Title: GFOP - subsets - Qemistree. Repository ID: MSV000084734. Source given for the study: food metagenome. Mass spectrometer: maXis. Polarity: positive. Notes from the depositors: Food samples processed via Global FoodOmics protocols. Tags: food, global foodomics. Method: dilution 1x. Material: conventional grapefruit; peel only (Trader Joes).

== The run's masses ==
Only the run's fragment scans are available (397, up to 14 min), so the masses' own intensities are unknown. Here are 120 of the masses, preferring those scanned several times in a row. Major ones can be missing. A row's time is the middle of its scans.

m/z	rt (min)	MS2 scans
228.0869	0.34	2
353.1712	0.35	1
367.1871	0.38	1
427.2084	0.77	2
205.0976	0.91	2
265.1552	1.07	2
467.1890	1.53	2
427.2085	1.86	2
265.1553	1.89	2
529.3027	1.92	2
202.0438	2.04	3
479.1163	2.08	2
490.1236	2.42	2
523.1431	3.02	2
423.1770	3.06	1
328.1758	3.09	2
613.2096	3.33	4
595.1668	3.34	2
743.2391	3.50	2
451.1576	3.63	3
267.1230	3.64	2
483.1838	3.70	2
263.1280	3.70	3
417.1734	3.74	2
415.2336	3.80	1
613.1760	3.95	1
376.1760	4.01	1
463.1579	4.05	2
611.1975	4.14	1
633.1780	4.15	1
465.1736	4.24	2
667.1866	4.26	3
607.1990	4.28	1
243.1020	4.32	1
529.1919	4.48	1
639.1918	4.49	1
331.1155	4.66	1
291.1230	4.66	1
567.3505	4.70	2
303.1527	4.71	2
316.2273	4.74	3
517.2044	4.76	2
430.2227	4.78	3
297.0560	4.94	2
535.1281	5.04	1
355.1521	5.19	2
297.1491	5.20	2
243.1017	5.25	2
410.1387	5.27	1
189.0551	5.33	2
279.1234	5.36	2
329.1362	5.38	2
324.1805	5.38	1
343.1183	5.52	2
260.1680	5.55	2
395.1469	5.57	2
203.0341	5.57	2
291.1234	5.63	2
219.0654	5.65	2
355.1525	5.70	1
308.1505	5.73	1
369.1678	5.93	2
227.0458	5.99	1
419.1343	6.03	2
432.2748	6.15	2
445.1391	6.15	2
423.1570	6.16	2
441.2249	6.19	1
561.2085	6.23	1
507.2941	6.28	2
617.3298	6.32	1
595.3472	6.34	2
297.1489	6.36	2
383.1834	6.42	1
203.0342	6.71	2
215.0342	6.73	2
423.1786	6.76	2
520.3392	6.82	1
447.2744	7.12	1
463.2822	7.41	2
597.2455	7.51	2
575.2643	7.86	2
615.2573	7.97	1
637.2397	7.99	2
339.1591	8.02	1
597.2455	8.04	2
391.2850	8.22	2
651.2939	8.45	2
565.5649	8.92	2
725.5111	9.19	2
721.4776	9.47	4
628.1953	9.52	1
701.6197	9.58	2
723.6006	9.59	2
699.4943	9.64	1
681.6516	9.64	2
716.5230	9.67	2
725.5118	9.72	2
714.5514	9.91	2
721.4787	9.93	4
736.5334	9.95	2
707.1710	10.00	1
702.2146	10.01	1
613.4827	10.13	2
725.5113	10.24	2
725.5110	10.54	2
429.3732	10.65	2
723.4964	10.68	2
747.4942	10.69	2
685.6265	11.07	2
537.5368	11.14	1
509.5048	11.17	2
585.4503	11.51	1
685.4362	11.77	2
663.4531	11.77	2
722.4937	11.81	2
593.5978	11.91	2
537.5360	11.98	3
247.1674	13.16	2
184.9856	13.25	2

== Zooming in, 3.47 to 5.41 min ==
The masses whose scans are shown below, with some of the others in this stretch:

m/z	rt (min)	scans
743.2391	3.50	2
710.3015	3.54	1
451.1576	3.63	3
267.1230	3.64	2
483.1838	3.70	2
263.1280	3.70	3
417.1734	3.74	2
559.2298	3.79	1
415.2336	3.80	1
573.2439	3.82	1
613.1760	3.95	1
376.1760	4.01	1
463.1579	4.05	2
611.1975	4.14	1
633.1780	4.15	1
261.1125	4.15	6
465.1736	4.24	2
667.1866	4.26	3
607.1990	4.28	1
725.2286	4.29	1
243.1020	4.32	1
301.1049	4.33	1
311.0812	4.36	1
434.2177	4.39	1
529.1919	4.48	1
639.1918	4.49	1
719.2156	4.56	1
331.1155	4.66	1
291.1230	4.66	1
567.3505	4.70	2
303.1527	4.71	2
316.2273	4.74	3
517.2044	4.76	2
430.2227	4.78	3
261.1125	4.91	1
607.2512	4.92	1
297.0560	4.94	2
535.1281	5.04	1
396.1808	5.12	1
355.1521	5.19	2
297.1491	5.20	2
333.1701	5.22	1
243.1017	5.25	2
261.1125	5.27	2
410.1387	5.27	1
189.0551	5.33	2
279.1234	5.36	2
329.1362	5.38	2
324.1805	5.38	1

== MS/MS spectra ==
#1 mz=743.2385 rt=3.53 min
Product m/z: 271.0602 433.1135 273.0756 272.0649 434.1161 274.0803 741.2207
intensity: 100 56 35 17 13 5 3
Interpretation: Ion C33H43O19+, likely [M+H]+ of C33H42O19; structure open. Confidence 0.87.
Peaks:
  433.1135: C21H21O10+
  273.0756: C15H13O5+
  271.0602: C15H11O5+
Possible structures for C33H42O19 [M+H]+ (probability):
  CC1OC(OCC2OC(Oc3cc(O)c4c(c3)OC(c3ccc(OC5OC(CO)C(O)C(O)C5O)cc3)CC4=O)C(O)C(O)C2O)C(O)C(O)C1O 8%
  CC1OC(OC2C(Oc3cc(O)c4c(c3)OC(c3ccc(O)cc3)CC4=O)OC(COC3OC(CO)C(O)C(O)C3O)C(O)C2O)C(O)C(O)C1O (in silico) 8%
  CC1OC(OC2C(Oc3cc(O)c4c(c3)OC(c3ccc(O)cc3)CC4=O)OC(CO)C(O)C2O)C(O)C(O)C1OC1OC(CO)C(O)C(O)C1O 6%
  CC1OC(OC2C(Oc3cc(O)c4c(c3)OC(c3ccc(OC5OC(CO)C(O)C(O)C5O)cc3)CC4=O)OC(CO)C(O)C2O)C(O)C(O)C1O 4%
  not listed 74%

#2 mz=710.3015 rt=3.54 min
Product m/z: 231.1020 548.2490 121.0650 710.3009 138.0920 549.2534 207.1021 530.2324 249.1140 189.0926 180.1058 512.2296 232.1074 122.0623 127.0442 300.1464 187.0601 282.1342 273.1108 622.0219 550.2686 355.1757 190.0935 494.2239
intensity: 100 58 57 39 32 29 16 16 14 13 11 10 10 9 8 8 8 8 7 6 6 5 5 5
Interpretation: Losses from the precursor: C6H10O5 to 548.2490. Small ions: 138.0920 C8H12NO+, 121.0650 C8H9O+.

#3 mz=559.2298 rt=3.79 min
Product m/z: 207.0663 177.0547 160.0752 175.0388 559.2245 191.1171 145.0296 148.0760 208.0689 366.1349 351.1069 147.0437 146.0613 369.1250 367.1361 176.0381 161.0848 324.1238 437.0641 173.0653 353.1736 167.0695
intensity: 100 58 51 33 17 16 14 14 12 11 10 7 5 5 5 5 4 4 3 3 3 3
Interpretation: Ion C28H35N2O10+, likely [M+H]+ of C28H34N2O10; structure open. Confidence 0.80.
Peaks:
  559.2245: C28H35N2O10+ (precursor)
  366.1349: C21H20NO5+
  351.1069: C17H19O8+
  207.0663: C11H11O4+
  177.0547: C10H9O3+
  175.0388: C10H7O3+
  160.0752: C10H10NO+
  148.0760: C9H10NO+
  147.0437: C9H7O2+
  146.0613: C9H8NO+
  145.0296: C9H5O2+
Possible structures for C28H34N2O10 [M+H]+ (probability):
  CNCCc1c[nH]c2ccc(OC3OC(COC(=O)C=Cc4cc(OC)c(O)c(OC)c4)C(O)C(O)C3O)cc12 (in silico) 16%
  not listed 84%

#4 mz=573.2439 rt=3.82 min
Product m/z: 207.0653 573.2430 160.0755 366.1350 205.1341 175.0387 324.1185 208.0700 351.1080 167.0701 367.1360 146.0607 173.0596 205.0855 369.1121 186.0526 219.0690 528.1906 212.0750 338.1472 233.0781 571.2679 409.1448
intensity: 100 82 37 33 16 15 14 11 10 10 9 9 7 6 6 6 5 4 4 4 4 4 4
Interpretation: Ion C29H37N2O10+, likely [M+H]+ of C29H36N2O10; structure open. Confidence 0.74.
Peaks:
  573.2430: C29H37N2O10+ (precursor)
  366.1350: C21H20NO5+
  351.1080: C17H19O8+
  207.0653: C11H11O4+
  205.1341: C12H17N2O+
  205.0855: C12H13O3+
  175.0387: C10H7O3+
  173.0596: C11H9O2+
  167.0701: C9H11O3+
  160.0755: C10H10NO+
  146.0607: C9H8NO+

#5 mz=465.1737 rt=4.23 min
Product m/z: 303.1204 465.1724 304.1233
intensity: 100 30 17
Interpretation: Ion C21H30NaO10+, likely [M+Na]+ of C21H30O10; structure open. This scan alone may not settle the call. Confidence 0.84.
Peaks:
  465.1724: C21H30NaO10+ (precursor)
  303.1204: C15H20NaO5+

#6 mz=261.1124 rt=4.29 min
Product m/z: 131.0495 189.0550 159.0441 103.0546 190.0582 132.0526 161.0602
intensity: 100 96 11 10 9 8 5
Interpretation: Ion C15H17O4+, likely [M+H]+ of C15H16O4; structure open. Confidence 0.74.
Peaks:
  189.0550: C11H9O3+ (C4H8O lost)
  161.0602: C10H9O2+
  159.0441: C10H7O2+
  131.0495: C9H7O+
  103.0546: C8H7+
Possible structures (probability):
  Meranzin, COc1ccc2ccc(=O)oc2c1CC(O)C(C)(C)O as [M+H-H2O]+ 13%
  Isomeranzin, COc1ccc2ccc(=O)oc2c1CC(=O)C(C)C as [M+H]+ 9%
  Meranzin, COc1ccc2ccc(=O)oc2c1CC1OC1(C)C as [M+H]+ 8%
  not listed 70%

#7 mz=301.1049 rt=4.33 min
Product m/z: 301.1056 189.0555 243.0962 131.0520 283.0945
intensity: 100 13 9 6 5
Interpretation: Tentatively Meranzin, COc1ccc2ccc(=O)oc2c1CC(O)C(C)(C)O or a related isomer (C15H18O5, [M+Na]+). Confidence 0.64.
Peaks:
  301.1056: C15H18NaO5+ (precursor)
  283.0945: C15H16NaO4+ (H2O lost)
  189.0555: C11H9O3+
Possible structures for C15H18O5 [M+Na]+ (probability):
  Meranzin, COc1ccc2ccc(=O)oc2c1CC(O)C(C)(C)O 46%
  8-(2,3-dihydroxypentyl)-7-methoxychromen-2-one, CCC(O)C(O)Cc1c(OC)ccc2ccc(=O)oc12 5%
  not listed 49%

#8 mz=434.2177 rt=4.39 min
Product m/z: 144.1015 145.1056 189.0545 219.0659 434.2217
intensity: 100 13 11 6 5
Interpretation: Tentative composition C23H32NO7+. Confidence 0.72.
Peaks:
  434.2217: C23H32NO7+ (precursor)
  219.0659: C12H11O4+
  189.0545: C11H9O3+
  144.1015: C7H14NO2+

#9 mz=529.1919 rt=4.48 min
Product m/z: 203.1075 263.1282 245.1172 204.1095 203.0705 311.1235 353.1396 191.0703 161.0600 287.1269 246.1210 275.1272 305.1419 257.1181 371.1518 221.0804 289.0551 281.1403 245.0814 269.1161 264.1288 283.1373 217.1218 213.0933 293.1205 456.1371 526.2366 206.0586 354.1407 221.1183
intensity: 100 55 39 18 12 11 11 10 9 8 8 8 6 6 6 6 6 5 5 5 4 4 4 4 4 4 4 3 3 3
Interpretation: Tentative composition C24H33O13+. Confidence 0.67.
Peaks:
  353.1396: C21H21O5+
  289.0551: C11H13O9+
  275.1272: C16H19O4+
  263.1282: C15H19O4+
  257.1181: C16H17O3+
  245.1172: C15H17O3+
  245.0814: C14H13O4+
  221.0804: C12H13O4+
  217.1218: C14H17O2+
  203.1075: C13H15O2+
  203.0705: C12H11O3+
  191.0703: C11H11O3+
  161.0600: C10H9O2+

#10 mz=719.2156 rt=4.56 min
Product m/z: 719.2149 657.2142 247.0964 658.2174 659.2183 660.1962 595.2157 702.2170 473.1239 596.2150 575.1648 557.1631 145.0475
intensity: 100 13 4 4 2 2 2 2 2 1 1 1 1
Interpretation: Ion C32H40NaO17+, likely [M+Na]+ of C32H40O17; structure open. This scan alone may not settle the call. Confidence 0.88.
Peaks:
  719.2149: C32H40NaO17+ (precursor)
  702.2170: C32H39NaO16+•
  657.2142: C31H38NaO14+ (CH2O3 lost)
  595.2157: C30H36NaO11+
  557.1631: C26H30NaO12+
  247.0964: C14H15O4+
  145.0475: C4H10NaO4+
Possible structures for C32H40O17 [M+Na]+ (probability):
  Sesamolinol 4'-O-b-glucosyl (1->6)-O-b-glucoside, COc1cc(OC2OCC3C(c4ccc5c(c4)OCO5)OCC23)ccc1OC1OC(COC2OC(CO)C(O)C(O)C2O)C(O)C(O)C1O 27%
  not listed 73%

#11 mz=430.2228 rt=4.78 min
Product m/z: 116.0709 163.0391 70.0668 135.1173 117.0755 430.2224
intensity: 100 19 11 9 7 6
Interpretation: Ion C24H32NO6+, likely [M+H]+ of C24H31NO6; structure open. Confidence 0.84.
Peaks:
  430.2224: C24H32NO6+ (precursor)
  163.0391: C9H7O3+
  135.1173: C10H15+
  116.0709: C5H10NO2+

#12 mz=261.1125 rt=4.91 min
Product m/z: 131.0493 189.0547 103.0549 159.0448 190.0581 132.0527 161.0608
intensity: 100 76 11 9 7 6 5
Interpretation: Ion C15H17O4+, likely [M+H]+ of C15H16O4; structure open. Confidence 0.74.
Peaks:
  189.0547: C11H9O3+ (C4H8O lost)
  161.0608: C10H9O2+
  159.0448: C10H7O2+
  131.0493: C9H7O+
  103.0549: C8H7+
Possible structures (probability):
  Meranzin, COc1ccc2ccc(=O)oc2c1CC(O)C(C)(C)O as [M+H-H2O]+ 13%
  Isomeranzin, COc1ccc2ccc(=O)oc2c1CC(=O)C(C)C as [M+H]+ 9%
  Meranzin, COc1ccc2ccc(=O)oc2c1CC1OC1(C)C as [M+H]+ 8%
  not listed 70%

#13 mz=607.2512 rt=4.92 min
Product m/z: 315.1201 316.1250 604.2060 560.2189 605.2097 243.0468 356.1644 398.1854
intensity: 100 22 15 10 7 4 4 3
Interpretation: Tentative composition C32H40NaO10+. Confidence 0.70.
Peaks:
  315.1201: C16H20NaO5+

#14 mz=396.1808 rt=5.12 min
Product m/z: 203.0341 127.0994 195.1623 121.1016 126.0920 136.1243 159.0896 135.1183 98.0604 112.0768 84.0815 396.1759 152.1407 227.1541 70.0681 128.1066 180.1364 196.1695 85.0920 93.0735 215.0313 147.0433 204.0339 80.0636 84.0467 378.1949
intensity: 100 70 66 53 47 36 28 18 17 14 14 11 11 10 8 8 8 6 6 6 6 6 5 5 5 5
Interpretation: Small ions: 126.0920 C7H12NO+, 121.1016 C9H13+, 98.0604 C5H8NO+, 84.0815 C5H10N+.

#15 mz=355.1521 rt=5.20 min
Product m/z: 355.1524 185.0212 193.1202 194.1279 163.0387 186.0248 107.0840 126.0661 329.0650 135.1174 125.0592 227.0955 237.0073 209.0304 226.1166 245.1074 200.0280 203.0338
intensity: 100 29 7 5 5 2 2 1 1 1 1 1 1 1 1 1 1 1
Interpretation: Tentatively Marmin, CC(=CCOc1ccc2ccc(=O)oc2c1)CCC(O)C(C)(C)O (C19H24O5, [M+Na]+). Confidence 0.67.
Peaks:
  355.1524: C19H24NaO5+ (precursor)
  193.1202: C10H18NaO2+
  185.0212: C9H6NaO3+
  163.0387: C9H7O3+
  135.1174: C10H15+
  125.0592: C7H9O2+
Possible structures for C19H24O5 [M+Na]+ (probability):
  Marmin, CC(=CCOc1ccc2ccc(=O)oc2c1)CCC(O)C(C)(C)O 67%
  not listed 33%

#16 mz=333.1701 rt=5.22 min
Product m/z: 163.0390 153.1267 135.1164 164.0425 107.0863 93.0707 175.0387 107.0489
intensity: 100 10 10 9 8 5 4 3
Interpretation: Elutes with scan 15, and together they fit one molecule, C19H24O5, as [M+Na]+ there and [M+H]+ here. Tentatively Marmin, CC(=CCOc1ccc2ccc(=O)oc2c1)CCC(O)C(C)(C)O (C19H24O5, [M+H]+). Confidence 0.62.
Peaks:
  175.0387: C10H7O3+
  163.0390: C9H7O3+
  153.1267: C10H17O+
  135.1164: C10H15+
  107.0863: C8H11+
  93.0707: C7H9+
Possible structures for C19H24O5 [M+H]+ (probability):
  Marmin, CC(=CCOc1ccc2ccc(=O)oc2c1)CCC(O)C(C)(C)O 62%
  not listed 38%

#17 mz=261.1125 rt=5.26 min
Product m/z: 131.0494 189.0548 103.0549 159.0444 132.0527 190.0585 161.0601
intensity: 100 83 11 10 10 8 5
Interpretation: Ion C15H17O4+, likely [M+H]+ of C15H16O4; structure open. Confidence 0.74.
Peaks:
  189.0548: C11H9O3+ (C4H8O lost)
  161.0601: C10H9O2+
  159.0444: C10H7O2+
  131.0494: C9H7O+
  103.0549: C8H7+
Possible structures (probability):
  Meranzin, COc1ccc2ccc(=O)oc2c1CC(O)C(C)(C)O as [M+H-H2O]+ 13%
  Isomeranzin, COc1ccc2ccc(=O)oc2c1CC(=O)C(C)C as [M+H]+ 9%
  Meranzin, COc1ccc2ccc(=O)oc2c1CC1OC1(C)C as [M+H]+ 8%
  not listed 70%

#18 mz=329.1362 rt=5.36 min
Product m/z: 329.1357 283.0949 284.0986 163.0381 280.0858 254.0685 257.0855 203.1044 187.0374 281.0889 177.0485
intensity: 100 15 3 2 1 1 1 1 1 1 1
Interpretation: Tentatively CCOC(C)(C)C(O)Cc1c(OC)ccc2ccc(=O)oc12 (C17H22O5, [M+Na]+). Another ion of the same compound would help confirm this. Confidence 0.65.
Peaks:
  329.1357: C17H22NaO5+ (precursor)
  283.0949: C15H16NaO4+ (C2H6O lost)
  203.1044: C11H16NaO2+
  187.0374: C9H8NaO3+

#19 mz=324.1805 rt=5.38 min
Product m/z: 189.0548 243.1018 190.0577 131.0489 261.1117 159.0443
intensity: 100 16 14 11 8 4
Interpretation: Comes out with scan 18, and together they fit one molecule, C17H22O5, as [M+Na]+ there and [M+NH4]+ here. That would make the ion C17H26NO5+.

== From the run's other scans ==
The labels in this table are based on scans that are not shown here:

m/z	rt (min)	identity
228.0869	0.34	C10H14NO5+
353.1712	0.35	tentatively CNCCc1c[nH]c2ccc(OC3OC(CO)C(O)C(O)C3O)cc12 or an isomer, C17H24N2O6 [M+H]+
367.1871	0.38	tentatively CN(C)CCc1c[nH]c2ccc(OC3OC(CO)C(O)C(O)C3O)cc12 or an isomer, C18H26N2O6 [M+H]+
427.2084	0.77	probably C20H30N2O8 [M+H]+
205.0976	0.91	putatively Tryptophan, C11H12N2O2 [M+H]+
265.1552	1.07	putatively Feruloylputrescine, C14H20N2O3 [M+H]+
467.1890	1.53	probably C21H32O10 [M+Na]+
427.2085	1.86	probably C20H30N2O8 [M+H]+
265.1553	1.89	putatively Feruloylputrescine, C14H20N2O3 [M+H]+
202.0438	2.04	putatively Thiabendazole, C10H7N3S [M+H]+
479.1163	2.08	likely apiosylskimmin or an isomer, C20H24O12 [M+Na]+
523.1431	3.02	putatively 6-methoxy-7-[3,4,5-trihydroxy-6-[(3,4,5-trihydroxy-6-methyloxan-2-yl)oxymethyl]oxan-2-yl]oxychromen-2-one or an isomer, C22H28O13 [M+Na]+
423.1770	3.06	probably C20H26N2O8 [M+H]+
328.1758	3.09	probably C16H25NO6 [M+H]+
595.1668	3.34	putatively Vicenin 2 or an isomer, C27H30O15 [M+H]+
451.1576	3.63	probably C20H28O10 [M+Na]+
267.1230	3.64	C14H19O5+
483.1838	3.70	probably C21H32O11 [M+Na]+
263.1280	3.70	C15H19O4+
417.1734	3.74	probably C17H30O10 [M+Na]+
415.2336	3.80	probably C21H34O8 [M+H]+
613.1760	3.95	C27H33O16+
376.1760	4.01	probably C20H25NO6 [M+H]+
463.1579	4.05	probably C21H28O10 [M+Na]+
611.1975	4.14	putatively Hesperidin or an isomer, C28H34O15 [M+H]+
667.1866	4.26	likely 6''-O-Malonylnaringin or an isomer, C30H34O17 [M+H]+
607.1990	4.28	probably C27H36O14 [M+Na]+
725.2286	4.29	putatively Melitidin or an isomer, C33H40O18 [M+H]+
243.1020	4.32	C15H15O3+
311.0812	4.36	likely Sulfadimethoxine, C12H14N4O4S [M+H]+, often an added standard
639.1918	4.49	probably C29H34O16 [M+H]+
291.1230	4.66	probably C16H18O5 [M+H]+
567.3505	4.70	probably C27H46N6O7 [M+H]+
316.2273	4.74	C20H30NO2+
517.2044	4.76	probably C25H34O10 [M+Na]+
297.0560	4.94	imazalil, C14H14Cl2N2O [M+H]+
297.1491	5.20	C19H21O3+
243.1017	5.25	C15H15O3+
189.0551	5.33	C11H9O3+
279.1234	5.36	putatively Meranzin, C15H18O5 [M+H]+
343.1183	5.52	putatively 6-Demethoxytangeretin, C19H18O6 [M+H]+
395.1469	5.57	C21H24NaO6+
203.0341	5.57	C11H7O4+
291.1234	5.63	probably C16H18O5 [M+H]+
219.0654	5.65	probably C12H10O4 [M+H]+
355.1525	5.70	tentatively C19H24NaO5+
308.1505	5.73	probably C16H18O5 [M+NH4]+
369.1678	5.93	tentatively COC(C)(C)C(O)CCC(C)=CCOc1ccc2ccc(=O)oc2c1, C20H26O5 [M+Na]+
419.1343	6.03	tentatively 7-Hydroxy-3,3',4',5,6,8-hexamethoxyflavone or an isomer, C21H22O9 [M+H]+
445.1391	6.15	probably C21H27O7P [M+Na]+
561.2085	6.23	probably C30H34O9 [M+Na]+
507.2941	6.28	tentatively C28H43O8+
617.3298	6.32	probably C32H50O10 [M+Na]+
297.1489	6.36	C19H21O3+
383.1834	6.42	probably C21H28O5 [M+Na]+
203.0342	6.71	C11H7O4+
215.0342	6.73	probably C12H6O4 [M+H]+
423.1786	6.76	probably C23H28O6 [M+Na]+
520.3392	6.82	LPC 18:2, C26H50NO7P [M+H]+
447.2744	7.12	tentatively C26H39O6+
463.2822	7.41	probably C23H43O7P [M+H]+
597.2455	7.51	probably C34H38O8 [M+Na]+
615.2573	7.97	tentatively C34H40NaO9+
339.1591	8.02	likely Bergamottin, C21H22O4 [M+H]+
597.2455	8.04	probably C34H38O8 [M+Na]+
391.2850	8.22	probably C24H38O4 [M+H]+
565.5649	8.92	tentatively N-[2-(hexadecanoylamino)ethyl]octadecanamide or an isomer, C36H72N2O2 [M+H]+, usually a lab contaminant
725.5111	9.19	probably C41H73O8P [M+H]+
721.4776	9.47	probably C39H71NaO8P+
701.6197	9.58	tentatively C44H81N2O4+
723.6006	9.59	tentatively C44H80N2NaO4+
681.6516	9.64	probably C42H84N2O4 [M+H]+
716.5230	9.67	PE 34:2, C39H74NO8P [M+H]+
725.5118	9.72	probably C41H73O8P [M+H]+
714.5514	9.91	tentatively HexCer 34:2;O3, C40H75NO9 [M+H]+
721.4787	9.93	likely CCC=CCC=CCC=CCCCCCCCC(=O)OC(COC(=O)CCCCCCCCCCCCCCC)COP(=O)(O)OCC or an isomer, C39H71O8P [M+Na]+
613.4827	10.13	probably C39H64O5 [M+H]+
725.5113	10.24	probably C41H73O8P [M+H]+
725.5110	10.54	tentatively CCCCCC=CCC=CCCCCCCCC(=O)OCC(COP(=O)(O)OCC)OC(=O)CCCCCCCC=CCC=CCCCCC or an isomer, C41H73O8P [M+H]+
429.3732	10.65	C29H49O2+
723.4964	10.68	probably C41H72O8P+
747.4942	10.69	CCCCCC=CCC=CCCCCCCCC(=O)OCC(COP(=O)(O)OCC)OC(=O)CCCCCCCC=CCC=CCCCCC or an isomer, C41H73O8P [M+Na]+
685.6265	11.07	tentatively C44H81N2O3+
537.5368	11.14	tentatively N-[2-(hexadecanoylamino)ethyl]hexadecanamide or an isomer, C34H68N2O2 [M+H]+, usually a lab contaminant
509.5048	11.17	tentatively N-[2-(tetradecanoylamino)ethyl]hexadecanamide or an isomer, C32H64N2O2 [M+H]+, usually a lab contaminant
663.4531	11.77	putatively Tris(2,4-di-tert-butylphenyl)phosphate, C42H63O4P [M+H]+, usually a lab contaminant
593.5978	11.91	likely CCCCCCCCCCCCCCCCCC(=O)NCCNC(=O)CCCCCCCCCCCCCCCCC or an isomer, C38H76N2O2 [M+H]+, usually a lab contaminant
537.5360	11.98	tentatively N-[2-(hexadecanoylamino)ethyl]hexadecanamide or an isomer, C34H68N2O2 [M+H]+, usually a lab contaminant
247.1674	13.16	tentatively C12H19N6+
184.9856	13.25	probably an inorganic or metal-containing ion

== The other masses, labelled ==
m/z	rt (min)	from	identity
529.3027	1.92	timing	probably [2M+H]+ of the molecule that gives 265.1553 (putatively Feruloylputrescine)
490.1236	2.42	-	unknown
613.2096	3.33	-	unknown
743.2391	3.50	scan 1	probably C33H42O19 [M+H]+
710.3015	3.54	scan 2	unknown
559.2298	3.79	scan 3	probably C28H34N2O10 [M+H]+
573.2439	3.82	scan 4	probably C29H36N2O10 [M+H]+
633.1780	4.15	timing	probably [M+Na]+ of the molecule that gives 611.1975 (putatively Hesperidin or an isomer)
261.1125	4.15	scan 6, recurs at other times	probably C15H16O4 [M+H]+ (perhaps background, or a peak's tail)
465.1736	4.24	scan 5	probably C21H30O10 [M+Na]+
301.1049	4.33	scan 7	tentatively Meranzin or an isomer, C15H18O5 [M+Na]+
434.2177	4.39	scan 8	tentatively C23H32NO7+
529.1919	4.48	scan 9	tentatively C24H33O13+
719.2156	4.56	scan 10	probably C32H40O17 [M+Na]+
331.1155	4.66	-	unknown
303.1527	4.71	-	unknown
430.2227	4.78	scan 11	probably C24H31NO6 [M+H]+
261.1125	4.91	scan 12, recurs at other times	probably C15H16O4 [M+H]+ (perhaps background, or a peak's tail)
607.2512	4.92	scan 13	tentatively C32H40NaO10+
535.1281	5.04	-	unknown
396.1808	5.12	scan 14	unknown
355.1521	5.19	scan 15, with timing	probably [M+Na]+ of the molecule that gives 333.1701 (tentatively Marmin)
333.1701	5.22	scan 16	tentatively Marmin, C19H24O5 [M+H]+
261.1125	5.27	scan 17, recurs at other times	probably C15H16O4 [M+H]+ (perhaps background, or a peak's tail)
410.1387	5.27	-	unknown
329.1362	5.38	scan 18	tentatively CCOC(C)(C)C(O)Cc1c(OC)ccc2ccc(=O)oc12, C17H22O5 [M+Na]+
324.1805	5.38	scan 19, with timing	probably [M+NH4]+ of the molecule that gives 329.1362 (tentatively CCOC(C)(C)C(O)Cc1c(OC)ccc2ccc(=O)oc12)
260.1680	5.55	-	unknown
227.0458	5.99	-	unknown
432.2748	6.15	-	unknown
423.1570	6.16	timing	probably [M+H]+ of the molecule that gives 445.1391 (C21H27O7P)
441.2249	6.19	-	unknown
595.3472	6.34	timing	probably [M+H]+ of the molecule that gives 617.3298 (C32H50O10)
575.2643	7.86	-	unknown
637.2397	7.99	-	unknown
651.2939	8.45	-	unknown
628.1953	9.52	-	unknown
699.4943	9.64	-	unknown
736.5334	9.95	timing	probably [M+Na]+ of the molecule that gives 714.5514 (tentatively HexCer 34:2;O3)
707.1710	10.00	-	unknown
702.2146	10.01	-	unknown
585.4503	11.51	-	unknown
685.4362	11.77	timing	probably [M+Na]+ of the molecule that gives 663.4531 (putatively Tris(2,4-di-tert-butylphenyl)phosphate), usually a lab contaminant
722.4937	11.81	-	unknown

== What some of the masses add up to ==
- At 1.89 min, 2 masses probably come from one molecule, putatively Feruloylputrescine (C14H20N2O3): 265.1553 [M+H]+ and 529.3027 [2M+H]+.
- At 4.14 min, 2 masses probably come from one molecule, putatively Hesperidin or an isomer (C28H34O15): 611.1975 [M+H]+ and 633.1780 [M+Na]+.
- At 5.22 min, 2 masses probably come from one molecule, tentatively Marmin (C19H24O5): 333.1701 [M+H]+ and 355.1521 [M+Na]+.
- At 5.38 min, 2 masses probably come from one molecule, tentatively CCOC(C)(C)C(O)Cc1c(OC)ccc2ccc(=O)oc12 (C17H22O5): 329.1362 [M+Na]+ and 324.1805 [M+NH4]+.
- At 6.15 min, 2 masses probably come from one molecule, C21H27O7P: 445.1391 [M+Na]+ and 423.1570 [M+H]+.
- At 6.32 min, 2 masses probably come from one molecule, C32H50O10: 617.3298 [M+Na]+ and 595.3472 [M+H]+.
- At 9.91 min, 2 masses probably come from one molecule, tentatively HexCer 34:2;O3 (C40H75NO9): 714.5514 [M+H]+ and 736.5334 [M+Na]+.
- At 11.77 min, 2 masses probably come from one molecule, putatively Tris(2,4-di-tert-butylphenyl)phosphate (C42H63O4P), usually a lab contaminant: 663.4531 [M+H]+ and 685.4362 [M+Na]+.